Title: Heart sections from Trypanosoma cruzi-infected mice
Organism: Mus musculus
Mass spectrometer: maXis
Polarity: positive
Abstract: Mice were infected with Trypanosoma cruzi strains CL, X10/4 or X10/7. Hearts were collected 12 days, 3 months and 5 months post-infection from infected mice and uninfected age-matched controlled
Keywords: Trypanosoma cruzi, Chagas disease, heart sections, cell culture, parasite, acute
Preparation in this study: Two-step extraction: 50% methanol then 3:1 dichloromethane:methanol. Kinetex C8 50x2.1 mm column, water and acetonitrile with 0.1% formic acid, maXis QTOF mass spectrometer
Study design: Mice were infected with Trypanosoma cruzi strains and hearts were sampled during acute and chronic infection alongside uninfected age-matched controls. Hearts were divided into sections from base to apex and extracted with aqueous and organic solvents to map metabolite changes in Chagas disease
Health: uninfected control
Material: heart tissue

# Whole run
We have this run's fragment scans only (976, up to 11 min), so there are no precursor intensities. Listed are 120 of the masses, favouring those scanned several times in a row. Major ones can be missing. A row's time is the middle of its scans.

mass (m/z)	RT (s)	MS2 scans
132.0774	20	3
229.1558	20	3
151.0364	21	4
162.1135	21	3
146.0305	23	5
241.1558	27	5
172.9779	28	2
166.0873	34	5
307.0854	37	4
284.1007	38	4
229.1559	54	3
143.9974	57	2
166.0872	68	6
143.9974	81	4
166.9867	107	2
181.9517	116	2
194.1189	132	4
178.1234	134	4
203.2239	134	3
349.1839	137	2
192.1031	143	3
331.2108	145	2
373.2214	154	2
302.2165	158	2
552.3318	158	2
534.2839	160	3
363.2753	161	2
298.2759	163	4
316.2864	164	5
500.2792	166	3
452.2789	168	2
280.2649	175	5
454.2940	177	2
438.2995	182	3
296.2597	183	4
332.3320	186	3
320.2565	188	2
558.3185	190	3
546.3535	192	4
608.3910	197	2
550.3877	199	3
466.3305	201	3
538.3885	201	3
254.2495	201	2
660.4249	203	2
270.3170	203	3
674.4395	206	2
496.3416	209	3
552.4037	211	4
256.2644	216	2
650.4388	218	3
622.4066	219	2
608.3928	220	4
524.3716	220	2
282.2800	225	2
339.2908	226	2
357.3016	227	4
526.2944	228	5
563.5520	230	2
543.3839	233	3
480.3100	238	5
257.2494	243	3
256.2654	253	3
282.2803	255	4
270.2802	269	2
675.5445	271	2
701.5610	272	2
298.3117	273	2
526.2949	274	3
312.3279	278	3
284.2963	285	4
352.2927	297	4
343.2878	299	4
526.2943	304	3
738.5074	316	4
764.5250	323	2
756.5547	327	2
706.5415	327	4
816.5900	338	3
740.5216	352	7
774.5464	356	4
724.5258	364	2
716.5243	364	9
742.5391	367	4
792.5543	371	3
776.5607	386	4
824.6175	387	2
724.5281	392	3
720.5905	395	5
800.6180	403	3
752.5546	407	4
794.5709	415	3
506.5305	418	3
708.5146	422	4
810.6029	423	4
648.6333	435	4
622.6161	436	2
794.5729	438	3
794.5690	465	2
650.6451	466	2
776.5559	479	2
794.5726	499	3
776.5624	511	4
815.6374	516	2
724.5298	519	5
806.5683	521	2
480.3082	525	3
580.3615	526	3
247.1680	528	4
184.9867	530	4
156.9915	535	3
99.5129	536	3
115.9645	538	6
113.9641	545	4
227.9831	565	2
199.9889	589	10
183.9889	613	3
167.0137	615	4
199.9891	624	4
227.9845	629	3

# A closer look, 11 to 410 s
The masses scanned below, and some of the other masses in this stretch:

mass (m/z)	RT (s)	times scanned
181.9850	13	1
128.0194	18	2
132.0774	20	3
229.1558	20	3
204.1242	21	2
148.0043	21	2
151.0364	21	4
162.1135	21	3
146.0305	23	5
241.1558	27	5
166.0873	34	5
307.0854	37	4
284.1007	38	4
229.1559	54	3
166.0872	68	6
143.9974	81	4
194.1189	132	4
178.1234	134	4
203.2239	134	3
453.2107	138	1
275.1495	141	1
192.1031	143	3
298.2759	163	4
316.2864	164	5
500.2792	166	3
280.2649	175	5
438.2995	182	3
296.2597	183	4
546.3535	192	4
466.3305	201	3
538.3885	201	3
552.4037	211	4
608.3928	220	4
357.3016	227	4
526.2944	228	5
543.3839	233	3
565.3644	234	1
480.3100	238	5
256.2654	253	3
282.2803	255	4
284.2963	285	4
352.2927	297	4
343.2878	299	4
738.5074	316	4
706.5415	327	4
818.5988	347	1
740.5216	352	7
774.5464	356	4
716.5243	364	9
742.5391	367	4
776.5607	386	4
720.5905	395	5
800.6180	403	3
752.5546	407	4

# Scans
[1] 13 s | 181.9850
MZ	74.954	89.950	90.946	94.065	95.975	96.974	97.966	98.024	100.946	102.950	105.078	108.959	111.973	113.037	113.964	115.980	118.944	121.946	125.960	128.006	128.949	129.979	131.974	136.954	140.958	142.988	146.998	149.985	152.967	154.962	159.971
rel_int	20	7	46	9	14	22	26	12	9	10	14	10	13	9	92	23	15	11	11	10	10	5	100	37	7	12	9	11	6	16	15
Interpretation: Fragments with one fitting formula: 98.024 C4H4NO2+.

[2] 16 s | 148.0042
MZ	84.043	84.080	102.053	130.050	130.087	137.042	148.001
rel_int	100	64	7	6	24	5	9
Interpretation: Tentative composition C2H7NNaO3S+. This ion alone may not settle the call. Confidence 0.53.
Peaks: 84.043 C2H7NNaO+

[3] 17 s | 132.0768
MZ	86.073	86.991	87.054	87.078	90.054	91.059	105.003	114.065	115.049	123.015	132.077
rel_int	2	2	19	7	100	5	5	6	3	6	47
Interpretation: [M+H]+ of C4H9N3O2; best candidate, uncertain: Creatine, CN(CC(=O)O)C(=N)N. Confidence 0.66. Likely class: Carboxylic acids and derivatives. A better scan would help confirm this.
Candidates for C4H9N3O2 [M+H]+, with the chance of each: Creatine, CN(CC(=O)O)C(=N)N: 66%; 2-carbamimidamidopropanoic acid, CC(NC(=N)N)C(=O)O: 4%; other: 30%
Peaks: 132.077 C4H10N3O2+ (precursor); 90.054 C3H8NO2+

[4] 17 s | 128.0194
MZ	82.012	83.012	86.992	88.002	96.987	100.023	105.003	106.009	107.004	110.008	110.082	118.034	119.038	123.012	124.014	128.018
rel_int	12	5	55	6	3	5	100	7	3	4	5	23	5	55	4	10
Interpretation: Likely magnesium adduct ion: MgC3H6NO3+. Confidence 0.73.

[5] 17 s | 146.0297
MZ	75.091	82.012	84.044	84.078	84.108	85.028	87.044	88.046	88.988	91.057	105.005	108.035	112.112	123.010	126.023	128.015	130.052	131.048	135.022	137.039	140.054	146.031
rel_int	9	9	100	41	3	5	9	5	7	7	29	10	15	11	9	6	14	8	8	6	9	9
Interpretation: No annotation.

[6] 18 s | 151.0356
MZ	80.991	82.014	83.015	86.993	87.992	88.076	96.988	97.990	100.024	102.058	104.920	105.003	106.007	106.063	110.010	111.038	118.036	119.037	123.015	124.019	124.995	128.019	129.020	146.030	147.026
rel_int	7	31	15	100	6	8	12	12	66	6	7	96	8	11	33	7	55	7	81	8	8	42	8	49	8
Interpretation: Unassigned.

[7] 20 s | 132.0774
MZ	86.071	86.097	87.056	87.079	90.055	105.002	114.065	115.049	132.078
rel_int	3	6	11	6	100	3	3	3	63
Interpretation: [M+H]+ of C4H9N3O2, probably Creatine, CN(CC(=O)O)C(=N)N. Confidence 0.86. Likely class: Carboxylic acids and derivatives.
Candidates for C4H9N3O2 [M+H]+, with the chance of each: Creatine, CN(CC(=O)O)C(=N)N: 86%; other: 14%
Peaks: 132.078 C4H10N3O2+ (precursor); 90.055 C3H8NO2+; 87.056 C3H7N2O+

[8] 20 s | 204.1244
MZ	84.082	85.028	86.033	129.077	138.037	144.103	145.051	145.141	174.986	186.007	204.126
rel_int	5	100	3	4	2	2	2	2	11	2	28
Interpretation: Ion formula C9H18NO4+; adduct and structure open. A better scan would help confirm this. Confidence 0.98.
Peaks: 85.028 C4H5O2+; 84.082 C5H10N+

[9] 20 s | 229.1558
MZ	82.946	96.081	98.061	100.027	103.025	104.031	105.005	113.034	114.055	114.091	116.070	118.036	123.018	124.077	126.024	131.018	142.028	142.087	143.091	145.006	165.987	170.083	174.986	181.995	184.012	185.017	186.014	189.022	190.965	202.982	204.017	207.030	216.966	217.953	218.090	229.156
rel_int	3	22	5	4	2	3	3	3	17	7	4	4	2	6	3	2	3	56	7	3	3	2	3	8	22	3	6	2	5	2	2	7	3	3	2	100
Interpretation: [M]+ of C11H21N2O3; best candidate, uncertain: Tmap, CC(C(=O)N1CCCC1C(=O)[O-])[N+](C)(C)C. A better scan would help confirm this. Confidence 0.63.
Candidates for C11H20N2O3 [M]+, with the chance of each: Tmap, CC(C(=O)N1CCCC1C(=O)[O-])[N+](C)(C)C: 63%; other: 37%
Peaks: 229.156 C11H21N2O3+ (precursor); 142.087 C7H12NO2+; 124.077 C7H10NO+; 116.070 C5H10NO2+; 114.091 C6H12NO+; 114.055 C5H8NO2+; 113.034 C4H5N2O2+; 98.061 C5H8NO+; 96.081 C6H10N+

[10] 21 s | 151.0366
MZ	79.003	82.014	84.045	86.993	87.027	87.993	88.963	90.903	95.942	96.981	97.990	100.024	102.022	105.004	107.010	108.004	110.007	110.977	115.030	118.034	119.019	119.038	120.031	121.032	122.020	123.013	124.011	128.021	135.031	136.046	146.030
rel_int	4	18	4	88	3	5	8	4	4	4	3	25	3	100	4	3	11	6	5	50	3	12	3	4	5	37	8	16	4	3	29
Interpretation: Likely magnesium adduct ion: MgC5H7N2O2+. Confidence 0.59.

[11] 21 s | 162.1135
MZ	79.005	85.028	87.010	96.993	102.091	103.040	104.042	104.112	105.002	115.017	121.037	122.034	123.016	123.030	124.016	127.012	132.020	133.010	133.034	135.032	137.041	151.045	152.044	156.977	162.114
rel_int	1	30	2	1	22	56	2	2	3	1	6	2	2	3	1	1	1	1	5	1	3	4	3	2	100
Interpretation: Ion formula C7H16NO3+; adduct and structure open. A better scan would help confirm this. Confidence 0.96.
Peaks: 162.114 C7H16NO3+ (precursor); 103.040 C4H7O3+; 102.091 C5H12NO+; 85.028 C4H5O2+

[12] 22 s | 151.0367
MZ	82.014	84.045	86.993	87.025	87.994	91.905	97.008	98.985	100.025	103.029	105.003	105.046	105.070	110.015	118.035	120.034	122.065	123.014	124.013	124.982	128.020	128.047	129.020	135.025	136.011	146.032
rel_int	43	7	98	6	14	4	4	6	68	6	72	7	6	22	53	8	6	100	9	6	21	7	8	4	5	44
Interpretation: Fragments with one fitting formula: 84.045 C4H6NO+.

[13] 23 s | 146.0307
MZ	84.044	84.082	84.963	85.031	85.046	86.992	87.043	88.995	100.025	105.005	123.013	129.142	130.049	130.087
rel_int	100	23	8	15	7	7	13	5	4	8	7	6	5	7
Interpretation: Unknown.

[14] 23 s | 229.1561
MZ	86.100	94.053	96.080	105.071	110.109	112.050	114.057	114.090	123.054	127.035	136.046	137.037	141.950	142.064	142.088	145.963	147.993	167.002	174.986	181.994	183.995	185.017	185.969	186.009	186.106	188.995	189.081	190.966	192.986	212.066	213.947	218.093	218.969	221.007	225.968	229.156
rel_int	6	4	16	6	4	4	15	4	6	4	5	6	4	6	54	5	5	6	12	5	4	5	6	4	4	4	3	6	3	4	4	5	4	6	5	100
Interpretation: Ion formula C11H21N2O3+; adduct and structure open. A better scan would help confirm this.

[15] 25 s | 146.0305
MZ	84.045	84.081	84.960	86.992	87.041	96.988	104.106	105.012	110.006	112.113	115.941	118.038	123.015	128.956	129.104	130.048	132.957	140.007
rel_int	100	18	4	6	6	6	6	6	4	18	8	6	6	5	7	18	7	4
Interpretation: Unknown.

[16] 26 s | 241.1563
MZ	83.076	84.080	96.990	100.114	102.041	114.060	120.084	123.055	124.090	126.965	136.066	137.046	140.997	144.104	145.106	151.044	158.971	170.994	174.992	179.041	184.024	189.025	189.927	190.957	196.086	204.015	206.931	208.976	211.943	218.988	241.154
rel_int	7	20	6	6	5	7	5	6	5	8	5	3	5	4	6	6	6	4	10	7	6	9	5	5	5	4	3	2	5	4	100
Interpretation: Tentative composition C12H21N2O3+. A better scan would help confirm this.

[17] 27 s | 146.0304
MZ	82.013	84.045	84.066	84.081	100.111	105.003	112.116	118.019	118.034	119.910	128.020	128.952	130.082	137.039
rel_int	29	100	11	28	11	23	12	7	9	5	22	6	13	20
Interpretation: Precursor loses H2O to 128.020.

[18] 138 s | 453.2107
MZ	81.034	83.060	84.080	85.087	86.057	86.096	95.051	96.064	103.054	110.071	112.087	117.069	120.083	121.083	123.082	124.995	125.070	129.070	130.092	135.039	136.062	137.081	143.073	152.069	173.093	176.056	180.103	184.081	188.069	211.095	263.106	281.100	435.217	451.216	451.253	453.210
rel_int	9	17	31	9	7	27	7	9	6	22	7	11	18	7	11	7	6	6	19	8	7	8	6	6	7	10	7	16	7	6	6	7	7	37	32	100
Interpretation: Fragments with one fitting formula: 129.070 C10H9+, 112.087 C5H10N3+, 110.071 C5H8N3+, 103.054 C8H7+, 86.096 C5H12N+, 84.080 C5H10N+, 83.060 C4H7N2+.

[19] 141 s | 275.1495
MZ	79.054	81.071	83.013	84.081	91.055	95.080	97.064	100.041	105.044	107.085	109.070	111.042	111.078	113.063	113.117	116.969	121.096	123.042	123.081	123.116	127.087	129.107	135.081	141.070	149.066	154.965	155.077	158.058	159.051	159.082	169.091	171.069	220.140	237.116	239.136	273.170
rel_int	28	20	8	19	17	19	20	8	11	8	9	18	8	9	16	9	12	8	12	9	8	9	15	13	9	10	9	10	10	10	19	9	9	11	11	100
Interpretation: Fragments with one fitting formula: 107.085 C8H11+, 84.081 C5H10N+, 83.013 C4H3O2+, 81.071 C6H9+, 79.054 C6H7+.

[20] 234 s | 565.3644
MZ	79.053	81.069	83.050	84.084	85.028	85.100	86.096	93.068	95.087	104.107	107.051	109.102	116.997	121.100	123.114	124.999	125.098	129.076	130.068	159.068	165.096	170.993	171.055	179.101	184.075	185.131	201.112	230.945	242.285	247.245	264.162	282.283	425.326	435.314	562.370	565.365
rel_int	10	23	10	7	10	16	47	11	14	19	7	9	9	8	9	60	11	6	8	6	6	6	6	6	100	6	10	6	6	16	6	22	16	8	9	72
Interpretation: Fragments with one fitting formula: 109.102 C8H13+, 104.107 C5H14NO+, 86.096 C5H12N+, 85.028 C4H5O2+, 83.050 C5H7O+.

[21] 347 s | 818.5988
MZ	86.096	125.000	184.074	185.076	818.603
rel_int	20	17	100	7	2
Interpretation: Likely the lipid PC 36:2;O2 (C44H84NO10P, [M+H]+). Confidence 0.81.
Peaks: 86.096 C5H12N+

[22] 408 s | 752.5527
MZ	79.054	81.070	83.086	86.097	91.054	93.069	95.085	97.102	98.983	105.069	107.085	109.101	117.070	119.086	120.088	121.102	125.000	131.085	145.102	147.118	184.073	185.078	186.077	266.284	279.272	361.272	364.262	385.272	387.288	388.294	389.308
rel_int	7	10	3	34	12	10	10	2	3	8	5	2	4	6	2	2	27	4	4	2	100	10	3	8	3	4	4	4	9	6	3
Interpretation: Formula candidates: C41H80NNaO7P+ 0.09. Fragments with one fitting formula: 119.086 C9H11+, 105.069 C8H9+, 95.085 C7H11+, 91.054 C7H7+, 86.097 C5H12N+, 81.070 C6H9+, 79.054 C6H7+.

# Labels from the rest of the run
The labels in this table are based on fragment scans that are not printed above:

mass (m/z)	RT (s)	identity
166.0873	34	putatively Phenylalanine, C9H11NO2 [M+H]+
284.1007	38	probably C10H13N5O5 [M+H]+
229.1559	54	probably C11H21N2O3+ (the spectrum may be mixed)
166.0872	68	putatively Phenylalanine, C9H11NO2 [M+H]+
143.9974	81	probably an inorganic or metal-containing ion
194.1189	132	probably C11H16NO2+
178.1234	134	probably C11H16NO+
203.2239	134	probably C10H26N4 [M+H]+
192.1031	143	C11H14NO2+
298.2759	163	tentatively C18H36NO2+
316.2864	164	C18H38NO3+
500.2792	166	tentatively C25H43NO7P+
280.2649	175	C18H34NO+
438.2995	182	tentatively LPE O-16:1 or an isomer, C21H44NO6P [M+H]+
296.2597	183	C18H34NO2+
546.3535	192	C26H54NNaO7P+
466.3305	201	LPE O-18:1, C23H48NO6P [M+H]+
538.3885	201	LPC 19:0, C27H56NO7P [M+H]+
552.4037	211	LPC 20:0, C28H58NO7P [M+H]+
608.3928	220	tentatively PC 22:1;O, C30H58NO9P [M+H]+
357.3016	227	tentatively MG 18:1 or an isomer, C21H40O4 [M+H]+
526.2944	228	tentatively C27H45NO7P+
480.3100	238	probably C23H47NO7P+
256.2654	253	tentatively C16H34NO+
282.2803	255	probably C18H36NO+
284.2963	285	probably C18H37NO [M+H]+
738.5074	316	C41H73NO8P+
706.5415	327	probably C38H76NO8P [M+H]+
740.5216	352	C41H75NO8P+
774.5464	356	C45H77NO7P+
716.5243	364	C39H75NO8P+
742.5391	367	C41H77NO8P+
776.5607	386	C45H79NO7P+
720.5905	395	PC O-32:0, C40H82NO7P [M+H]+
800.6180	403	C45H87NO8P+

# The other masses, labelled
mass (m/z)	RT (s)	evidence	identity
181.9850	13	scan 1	no label
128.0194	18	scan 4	probably a magnesium adduct ion
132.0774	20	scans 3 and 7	likely Creatine, C4H9N3O2 [M+H]+
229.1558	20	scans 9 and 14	tentatively Tmap, C11H21N2O3 [M]+
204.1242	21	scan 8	probably C9H18NO4+
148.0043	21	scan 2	tentatively C2H7NNaO3S+
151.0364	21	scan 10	probably a magnesium adduct ion
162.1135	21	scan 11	probably C7H16NO3+
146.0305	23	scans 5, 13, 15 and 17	no label
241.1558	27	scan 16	tentatively C12H21N2O3+
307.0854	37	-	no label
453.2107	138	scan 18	no label
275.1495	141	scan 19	no label
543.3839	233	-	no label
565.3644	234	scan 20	no label
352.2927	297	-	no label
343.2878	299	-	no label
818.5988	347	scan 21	likely PC 36:2;O2, C44H84NO10P [M+H]+
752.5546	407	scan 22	no label